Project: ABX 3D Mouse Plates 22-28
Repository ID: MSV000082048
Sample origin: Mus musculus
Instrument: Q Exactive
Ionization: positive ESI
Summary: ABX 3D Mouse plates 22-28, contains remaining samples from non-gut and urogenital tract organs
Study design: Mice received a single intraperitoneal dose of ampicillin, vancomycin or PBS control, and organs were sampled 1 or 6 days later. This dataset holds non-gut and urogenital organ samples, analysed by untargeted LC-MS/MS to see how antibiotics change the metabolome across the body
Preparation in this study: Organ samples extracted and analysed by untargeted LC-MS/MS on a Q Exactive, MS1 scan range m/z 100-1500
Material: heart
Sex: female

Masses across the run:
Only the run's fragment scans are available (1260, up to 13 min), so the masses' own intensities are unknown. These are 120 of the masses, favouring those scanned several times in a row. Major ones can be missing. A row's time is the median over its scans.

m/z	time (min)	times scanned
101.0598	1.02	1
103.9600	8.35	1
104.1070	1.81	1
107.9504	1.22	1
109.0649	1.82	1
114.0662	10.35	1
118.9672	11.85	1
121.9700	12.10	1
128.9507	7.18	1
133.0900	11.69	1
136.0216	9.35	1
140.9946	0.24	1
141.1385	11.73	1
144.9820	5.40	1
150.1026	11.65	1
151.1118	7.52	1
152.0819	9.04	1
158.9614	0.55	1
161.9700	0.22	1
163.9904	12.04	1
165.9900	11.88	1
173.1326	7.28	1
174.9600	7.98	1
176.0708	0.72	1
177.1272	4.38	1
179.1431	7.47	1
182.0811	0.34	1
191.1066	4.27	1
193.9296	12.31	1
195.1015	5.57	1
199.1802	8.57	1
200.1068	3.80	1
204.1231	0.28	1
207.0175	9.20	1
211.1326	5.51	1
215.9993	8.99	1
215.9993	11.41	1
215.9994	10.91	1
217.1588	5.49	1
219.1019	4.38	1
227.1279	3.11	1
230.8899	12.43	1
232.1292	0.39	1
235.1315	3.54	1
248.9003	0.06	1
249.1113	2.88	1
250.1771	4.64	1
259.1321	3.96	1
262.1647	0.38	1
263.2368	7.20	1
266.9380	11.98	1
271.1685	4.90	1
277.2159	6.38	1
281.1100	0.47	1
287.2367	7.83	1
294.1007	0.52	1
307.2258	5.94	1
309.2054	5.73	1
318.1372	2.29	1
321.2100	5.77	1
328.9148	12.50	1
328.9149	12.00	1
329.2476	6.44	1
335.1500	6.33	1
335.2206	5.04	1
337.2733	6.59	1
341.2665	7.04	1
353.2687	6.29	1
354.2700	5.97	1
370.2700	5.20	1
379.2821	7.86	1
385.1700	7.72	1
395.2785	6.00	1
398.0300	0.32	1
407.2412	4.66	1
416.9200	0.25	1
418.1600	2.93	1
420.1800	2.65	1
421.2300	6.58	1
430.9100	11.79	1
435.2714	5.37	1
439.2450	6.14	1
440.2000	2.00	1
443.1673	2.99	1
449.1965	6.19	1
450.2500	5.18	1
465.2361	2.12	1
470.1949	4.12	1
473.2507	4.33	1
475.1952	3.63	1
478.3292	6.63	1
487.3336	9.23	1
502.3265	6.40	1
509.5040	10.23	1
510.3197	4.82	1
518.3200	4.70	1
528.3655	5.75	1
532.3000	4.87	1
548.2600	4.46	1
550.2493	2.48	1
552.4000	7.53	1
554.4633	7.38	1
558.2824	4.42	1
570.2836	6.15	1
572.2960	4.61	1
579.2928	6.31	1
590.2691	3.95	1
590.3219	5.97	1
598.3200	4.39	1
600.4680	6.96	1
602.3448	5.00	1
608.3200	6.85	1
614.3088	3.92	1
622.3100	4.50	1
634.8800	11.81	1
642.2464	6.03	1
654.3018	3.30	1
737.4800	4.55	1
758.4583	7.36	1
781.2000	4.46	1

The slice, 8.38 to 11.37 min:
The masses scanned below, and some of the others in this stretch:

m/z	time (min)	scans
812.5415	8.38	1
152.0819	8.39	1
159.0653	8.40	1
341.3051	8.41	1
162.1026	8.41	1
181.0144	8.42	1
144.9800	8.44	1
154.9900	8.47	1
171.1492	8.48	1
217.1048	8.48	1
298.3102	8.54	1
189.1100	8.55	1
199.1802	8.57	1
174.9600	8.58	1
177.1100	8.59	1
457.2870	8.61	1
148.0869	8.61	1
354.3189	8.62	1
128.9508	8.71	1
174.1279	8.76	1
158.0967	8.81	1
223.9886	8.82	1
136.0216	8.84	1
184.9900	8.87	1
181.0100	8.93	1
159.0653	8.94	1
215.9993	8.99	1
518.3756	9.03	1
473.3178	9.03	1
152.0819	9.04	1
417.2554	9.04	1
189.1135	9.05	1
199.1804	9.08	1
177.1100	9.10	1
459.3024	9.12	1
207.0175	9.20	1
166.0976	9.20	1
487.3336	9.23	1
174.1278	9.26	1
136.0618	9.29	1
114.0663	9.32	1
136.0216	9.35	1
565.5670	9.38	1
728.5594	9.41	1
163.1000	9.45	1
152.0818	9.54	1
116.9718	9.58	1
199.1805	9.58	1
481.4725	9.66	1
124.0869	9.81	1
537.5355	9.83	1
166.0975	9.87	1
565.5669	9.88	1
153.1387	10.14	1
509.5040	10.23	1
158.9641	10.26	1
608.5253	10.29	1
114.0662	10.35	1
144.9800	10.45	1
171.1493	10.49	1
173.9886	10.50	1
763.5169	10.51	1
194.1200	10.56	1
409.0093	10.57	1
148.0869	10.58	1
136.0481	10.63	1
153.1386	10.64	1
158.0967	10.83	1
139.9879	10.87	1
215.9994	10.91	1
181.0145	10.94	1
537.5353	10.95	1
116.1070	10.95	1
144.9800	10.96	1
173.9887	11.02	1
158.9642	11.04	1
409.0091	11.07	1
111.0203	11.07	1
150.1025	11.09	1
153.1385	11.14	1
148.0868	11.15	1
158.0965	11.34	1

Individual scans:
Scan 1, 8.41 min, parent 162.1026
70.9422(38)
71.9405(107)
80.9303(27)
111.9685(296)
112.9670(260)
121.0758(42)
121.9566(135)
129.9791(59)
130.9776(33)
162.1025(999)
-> Ion formula probably C9H12N3+.

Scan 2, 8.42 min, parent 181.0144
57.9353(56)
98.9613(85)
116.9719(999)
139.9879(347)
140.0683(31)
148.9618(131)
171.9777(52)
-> Reads as inorganic or metal-containing ion.

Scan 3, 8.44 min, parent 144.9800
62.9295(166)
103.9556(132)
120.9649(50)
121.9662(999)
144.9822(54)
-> Reads as inorganic or metal-containing ion. This scan alone may not settle the call.

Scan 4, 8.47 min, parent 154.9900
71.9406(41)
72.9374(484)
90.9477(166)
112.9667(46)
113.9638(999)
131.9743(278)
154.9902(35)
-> Reads as inorganic or metal-containing ion.

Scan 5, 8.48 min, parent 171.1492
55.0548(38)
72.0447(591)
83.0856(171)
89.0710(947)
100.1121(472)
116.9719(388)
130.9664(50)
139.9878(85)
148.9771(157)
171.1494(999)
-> [M+H]+ of C9H18N2O; best candidate, uncertain: 3-Cyclohexyl-1,1-dimethylurea, CN(C)C(=O)NC1CCCCC1.
Chance of each structure for C9H18N2O [M+H]+: 3-Cyclohexyl-1,1-dimethylurea, CN(C)C(=O)NC1CCCCC1: 0.56 | something else: 0.44
Annotated peaks: 171.1494: C9H19N2O+ (precursor) | 100.1121: C6H14N+ loss of C3H5NO | 89.0710: C3H9N2O+ loss of C6H10 | 83.0856: C6H11+ loss of C3H8N2O | 72.0447: C3H6NO+ loss of C6H13N

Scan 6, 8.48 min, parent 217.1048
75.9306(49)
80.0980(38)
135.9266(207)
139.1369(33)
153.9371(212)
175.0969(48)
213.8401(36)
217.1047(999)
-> Reads as inorganic or metal-containing ion.

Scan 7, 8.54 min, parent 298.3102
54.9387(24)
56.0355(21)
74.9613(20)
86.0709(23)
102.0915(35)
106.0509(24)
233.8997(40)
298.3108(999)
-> Ion formula probably C19H40NO+.

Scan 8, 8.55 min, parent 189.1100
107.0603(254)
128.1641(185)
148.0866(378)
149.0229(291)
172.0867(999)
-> By mass alone: 107.0603 C6H7N2+. Formula: undetermined. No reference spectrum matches.

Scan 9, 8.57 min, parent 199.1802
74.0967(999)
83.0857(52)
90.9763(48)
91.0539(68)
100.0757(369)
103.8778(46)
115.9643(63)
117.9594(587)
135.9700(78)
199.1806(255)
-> Ion C11H23N2O+, likely [M+H]+ of C11H22N2O; structure open. Likely class: Organic carbonic acids and derivatives.
Chance of each structure for C11H22N2O [M+H]+: 3-cyclohexyl-1,1-diethylurea, CCN(CC)C(=O)NC1CCCCC1: 0.49 | something else: 0.51
Annotated peaks: 199.1806: C11H23N2O+ (precursor) | 100.0757: C5H10NO+ loss of C6H13N | 91.0539: C7H7+ | 83.0857: C6H11+ loss of C5H12N2O | 74.0967: C4H12N+ loss of C7H11NO

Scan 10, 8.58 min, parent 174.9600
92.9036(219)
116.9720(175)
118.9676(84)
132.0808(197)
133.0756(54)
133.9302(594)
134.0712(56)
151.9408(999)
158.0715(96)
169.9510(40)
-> Reads as inorganic or metal-containing ion. This scan alone may not settle the call.

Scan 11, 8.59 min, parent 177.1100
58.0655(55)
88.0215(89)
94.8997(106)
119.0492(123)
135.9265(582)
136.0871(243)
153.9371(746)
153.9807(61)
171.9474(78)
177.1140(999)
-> By mass alone: 58.0655 C3H8N+. Formula: undetermined. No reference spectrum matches.

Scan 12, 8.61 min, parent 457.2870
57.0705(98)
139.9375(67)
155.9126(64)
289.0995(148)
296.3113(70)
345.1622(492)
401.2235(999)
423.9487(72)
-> Ion formula probably C28H42O3P+.
Chance of each structure for C28H41O3P [M+H]+: CC(C)(C)c1cc(C(C)(C)C)c2op(O)oc3c(C(C)(C)C)cc(C(C)(C)C)cc3c2c1: 0.27 | something else: 0.73
Annotated peaks: 401.2235: C24H34O3P+ loss of C4H8 | 345.1622: C20H26O3P+ loss of C8H16 | 289.0995: C16H18O3P+ loss of C12H24 | 57.0705: C4H9+

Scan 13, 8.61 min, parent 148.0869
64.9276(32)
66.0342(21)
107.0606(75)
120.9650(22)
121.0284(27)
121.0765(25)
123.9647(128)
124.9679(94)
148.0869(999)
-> Ion formula probably C8H10N3+.

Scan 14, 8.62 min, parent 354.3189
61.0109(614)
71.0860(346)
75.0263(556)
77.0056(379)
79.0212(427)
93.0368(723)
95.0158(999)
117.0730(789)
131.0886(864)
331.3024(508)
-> By mass alone: 71.0860 C5H11+. Formula: undetermined. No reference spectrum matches.

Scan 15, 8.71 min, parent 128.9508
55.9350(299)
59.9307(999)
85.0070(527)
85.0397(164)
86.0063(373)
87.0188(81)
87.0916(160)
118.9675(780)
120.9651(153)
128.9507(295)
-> Reads as inorganic or metal-containing ion.

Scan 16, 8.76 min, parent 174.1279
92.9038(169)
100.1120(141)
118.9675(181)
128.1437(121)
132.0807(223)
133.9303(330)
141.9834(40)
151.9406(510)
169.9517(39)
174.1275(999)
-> Ion formula C12H16N+; adduct and structure open. This scan alone may not settle the call.

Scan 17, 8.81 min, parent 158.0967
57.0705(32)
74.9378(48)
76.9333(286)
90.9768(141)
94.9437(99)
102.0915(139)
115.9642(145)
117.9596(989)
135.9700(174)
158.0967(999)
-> Reads as inorganic or metal-containing ion.

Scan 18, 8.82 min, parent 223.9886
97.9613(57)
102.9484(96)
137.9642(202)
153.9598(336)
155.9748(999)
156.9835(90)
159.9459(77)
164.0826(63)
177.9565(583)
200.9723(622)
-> Reads as inorganic or metal-containing ion.

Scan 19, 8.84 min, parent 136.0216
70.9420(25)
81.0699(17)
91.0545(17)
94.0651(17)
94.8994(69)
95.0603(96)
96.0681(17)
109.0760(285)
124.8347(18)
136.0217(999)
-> Formula: undetermined. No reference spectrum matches.

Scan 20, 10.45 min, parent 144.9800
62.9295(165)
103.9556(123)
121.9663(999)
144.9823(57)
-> Reads as inorganic or metal-containing ion. This scan alone may not settle the call.

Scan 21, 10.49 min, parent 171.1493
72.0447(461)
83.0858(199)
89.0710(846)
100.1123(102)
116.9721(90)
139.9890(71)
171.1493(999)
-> [M+H]+ of C9H18N2O; best candidate, uncertain: 3-Cyclohexyl-1,1-dimethylurea, CN(C)C(=O)NC1CCCCC1.
Chance of each structure for C9H18N2O [M+H]+: 3-Cyclohexyl-1,1-dimethylurea, CN(C)C(=O)NC1CCCCC1: 0.57 | something else: 0.43
Annotated peaks: 171.1493: C9H19N2O+ (precursor) | 100.1123: C6H14N+ loss of C3H5NO | 89.0710: C3H9N2O+ loss of C6H10 | 83.0858: C6H11+ loss of C3H8N2O | 72.0447: C3H6NO+ loss of C6H13N

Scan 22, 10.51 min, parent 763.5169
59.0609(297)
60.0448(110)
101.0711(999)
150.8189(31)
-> By mass alone: 101.0711 C4H9N2O+, 60.0448 C2H6NO+, 59.0609 C2H7N2+. Formula: undetermined. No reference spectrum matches.

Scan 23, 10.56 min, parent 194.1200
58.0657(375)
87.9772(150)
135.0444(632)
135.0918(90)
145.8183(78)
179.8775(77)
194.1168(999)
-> Ion C11H16NO2+, likely [M+H]+ of C11H15NO2; structure open.
Annotated peaks: 194.1168: C11H16NO2+ (precursor) | 135.0444: C8H7O2+ loss of C3H9N | 58.0657: C3H8N+ loss of C8H8O2

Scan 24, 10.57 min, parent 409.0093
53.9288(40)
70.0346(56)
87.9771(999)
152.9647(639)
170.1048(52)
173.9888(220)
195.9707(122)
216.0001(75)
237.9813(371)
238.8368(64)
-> Reads as inorganic or metal-containing ion.

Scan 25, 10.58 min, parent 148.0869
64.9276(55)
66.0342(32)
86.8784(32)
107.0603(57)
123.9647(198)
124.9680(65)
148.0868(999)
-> Ion formula probably C8H10N3+.

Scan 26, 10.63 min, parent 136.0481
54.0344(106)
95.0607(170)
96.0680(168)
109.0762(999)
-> Ion formula C4H7N3NaO+; adduct and structure open. This ion alone may not settle the call.

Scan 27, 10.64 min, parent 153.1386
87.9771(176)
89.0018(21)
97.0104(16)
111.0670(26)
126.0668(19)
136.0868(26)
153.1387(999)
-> Ion formula probably C9H17N2+. This scan alone may not settle the call.

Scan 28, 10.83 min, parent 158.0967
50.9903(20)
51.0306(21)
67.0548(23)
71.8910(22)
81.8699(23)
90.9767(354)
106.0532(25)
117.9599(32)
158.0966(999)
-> Reads as inorganic or metal-containing ion. This scan alone may not settle the call.

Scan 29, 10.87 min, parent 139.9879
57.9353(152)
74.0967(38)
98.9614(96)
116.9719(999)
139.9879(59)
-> Reads as inorganic or metal-containing ion. This scan alone may not settle the call.

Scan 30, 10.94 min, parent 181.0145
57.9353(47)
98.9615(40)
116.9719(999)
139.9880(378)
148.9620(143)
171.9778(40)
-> Reads as inorganic or metal-containing ion.

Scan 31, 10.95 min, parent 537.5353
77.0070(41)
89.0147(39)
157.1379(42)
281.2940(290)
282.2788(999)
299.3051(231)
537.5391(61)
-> Likely N-[2-(hexadecanoylamino)ethyl]hexadecanamide, CCCCCCCCCCCCCCCC(=O)NCCNC(=O)CCCCCCCCCCCCCCC or a close isomer (C34H68N2O2, [M+H]+). Likely class: Fatty Acyls.
Annotated peaks: 537.5391: C34H69N2O2+ (precursor) | 299.3051: C18H39N2O+ | 282.2788: C18H36NO+ | 281.2940: C18H37N2+

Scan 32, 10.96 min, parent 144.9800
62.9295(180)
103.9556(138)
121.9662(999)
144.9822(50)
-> Reads as inorganic or metal-containing ion. This scan alone may not settle the call.

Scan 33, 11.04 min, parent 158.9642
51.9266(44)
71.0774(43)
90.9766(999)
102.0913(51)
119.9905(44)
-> Reads as salt cluster ion.

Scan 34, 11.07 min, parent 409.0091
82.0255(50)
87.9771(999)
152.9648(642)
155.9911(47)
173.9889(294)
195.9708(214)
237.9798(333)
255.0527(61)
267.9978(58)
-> Reads as inorganic or metal-containing ion.

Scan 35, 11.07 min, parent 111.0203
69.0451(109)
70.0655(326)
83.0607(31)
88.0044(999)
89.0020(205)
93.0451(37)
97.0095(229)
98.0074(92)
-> Formula: undetermined. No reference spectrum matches.

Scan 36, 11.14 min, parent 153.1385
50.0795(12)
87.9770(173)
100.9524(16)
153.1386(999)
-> Ion formula probably C9H17N2+.

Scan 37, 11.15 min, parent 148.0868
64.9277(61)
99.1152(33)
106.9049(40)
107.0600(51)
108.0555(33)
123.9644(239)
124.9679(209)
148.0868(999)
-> Ion formula probably C8H10N3+.

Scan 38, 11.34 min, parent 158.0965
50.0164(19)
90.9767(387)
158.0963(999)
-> Reads as inorganic or metal-containing ion. This scan alone may not settle the call.

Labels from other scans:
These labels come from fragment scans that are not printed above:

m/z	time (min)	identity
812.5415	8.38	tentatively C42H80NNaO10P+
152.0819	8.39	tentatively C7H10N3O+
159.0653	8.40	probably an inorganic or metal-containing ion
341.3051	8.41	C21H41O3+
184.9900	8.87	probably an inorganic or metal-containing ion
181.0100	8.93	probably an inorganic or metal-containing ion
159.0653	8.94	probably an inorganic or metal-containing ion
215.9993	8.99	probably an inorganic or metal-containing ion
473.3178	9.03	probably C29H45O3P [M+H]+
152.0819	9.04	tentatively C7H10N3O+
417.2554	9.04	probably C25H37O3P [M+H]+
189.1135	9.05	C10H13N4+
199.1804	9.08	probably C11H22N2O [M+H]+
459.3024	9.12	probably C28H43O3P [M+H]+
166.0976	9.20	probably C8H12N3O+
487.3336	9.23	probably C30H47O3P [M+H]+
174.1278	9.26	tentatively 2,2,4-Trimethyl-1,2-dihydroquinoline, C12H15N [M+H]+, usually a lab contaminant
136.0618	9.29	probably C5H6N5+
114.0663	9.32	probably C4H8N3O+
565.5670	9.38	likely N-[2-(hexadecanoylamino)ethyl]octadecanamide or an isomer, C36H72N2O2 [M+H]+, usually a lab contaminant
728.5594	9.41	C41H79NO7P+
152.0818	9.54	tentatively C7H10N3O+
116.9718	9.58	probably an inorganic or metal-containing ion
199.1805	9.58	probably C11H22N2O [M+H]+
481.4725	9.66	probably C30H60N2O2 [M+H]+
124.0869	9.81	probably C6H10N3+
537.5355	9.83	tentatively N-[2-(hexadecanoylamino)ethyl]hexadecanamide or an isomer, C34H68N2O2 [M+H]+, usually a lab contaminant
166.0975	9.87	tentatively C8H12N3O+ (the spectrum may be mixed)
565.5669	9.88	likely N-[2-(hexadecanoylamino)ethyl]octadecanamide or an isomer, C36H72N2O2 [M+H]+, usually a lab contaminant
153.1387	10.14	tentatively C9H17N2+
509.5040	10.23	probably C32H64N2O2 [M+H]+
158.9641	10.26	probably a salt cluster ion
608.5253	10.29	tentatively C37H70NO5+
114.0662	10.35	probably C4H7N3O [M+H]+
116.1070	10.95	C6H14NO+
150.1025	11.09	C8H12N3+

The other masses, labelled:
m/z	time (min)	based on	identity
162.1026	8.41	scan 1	tentatively C9H12N3+
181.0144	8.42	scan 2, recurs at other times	probably an inorganic or metal-containing ion (perhaps background, or a peak's tail)
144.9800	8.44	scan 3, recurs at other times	probably an inorganic or metal-containing ion (perhaps background, or a peak's tail)
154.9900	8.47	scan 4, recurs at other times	probably an inorganic or metal-containing ion (perhaps background, or a peak's tail)
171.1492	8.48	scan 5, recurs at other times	tentatively 3-Cyclohexyl-1,1-dimethylurea, C9H18N2O [M+H]+ (perhaps background, or a peak's tail)
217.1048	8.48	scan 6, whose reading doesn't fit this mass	unlabelled
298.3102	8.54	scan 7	tentatively C19H40NO+
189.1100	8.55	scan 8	unlabelled
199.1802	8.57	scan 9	probably C11H22N2O [M+H]+
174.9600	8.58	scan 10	probably an inorganic or metal-containing ion
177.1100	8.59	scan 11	unlabelled
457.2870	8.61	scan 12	tentatively C28H42O3P+
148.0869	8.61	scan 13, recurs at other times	tentatively C8H10N3+ (perhaps background, or a peak's tail)
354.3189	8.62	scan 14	unlabelled
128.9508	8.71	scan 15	probably an inorganic or metal-containing ion
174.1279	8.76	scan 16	probably C12H16N+
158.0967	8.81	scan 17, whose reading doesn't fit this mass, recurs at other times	unlabelled (perhaps background, or a peak's tail)
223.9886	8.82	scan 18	probably an inorganic or metal-containing ion
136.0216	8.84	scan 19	unlabelled
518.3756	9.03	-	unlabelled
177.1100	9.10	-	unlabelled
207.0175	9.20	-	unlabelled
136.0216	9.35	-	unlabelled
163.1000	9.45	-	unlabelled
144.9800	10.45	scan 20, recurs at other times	probably an inorganic or metal-containing ion (perhaps background, or a peak's tail)
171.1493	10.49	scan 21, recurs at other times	tentatively 3-Cyclohexyl-1,1-dimethylurea, C9H18N2O [M+H]+ (perhaps background, or a peak's tail)
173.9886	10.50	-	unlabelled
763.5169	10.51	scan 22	unlabelled
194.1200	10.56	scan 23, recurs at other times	probably C11H15NO2 [M+H]+ (perhaps background, or a peak's tail)
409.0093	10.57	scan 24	probably an inorganic or metal-containing ion
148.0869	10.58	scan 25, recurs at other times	tentatively C8H10N3+ (perhaps background, or a peak's tail)
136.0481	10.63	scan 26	probably C4H7N3NaO+
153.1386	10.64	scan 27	tentatively C9H17N2+
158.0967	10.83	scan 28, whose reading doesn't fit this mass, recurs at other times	unlabelled (perhaps background, or a peak's tail)
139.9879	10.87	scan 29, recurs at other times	probably an inorganic or metal-containing ion (perhaps background, or a peak's tail)
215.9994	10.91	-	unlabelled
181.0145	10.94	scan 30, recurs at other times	probably an inorganic or metal-containing ion (perhaps background, or a peak's tail)
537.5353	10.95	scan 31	likely N-[2-(hexadecanoylamino)ethyl]hexadecanamide or an isomer, C34H68N2O2 [M+H]+, usually a lab contaminant
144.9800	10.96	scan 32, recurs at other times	probably an inorganic or metal-containing ion (perhaps background, or a peak's tail)
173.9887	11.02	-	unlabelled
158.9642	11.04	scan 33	probably a salt cluster ion
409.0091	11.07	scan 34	probably an inorganic or metal-containing ion
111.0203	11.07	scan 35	unlabelled
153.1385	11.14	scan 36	tentatively C9H17N2+
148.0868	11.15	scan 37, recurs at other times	tentatively C8H10N3+ (perhaps background, or a peak's tail)
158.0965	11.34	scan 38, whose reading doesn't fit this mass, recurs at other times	unlabelled (perhaps background, or a peak's tail)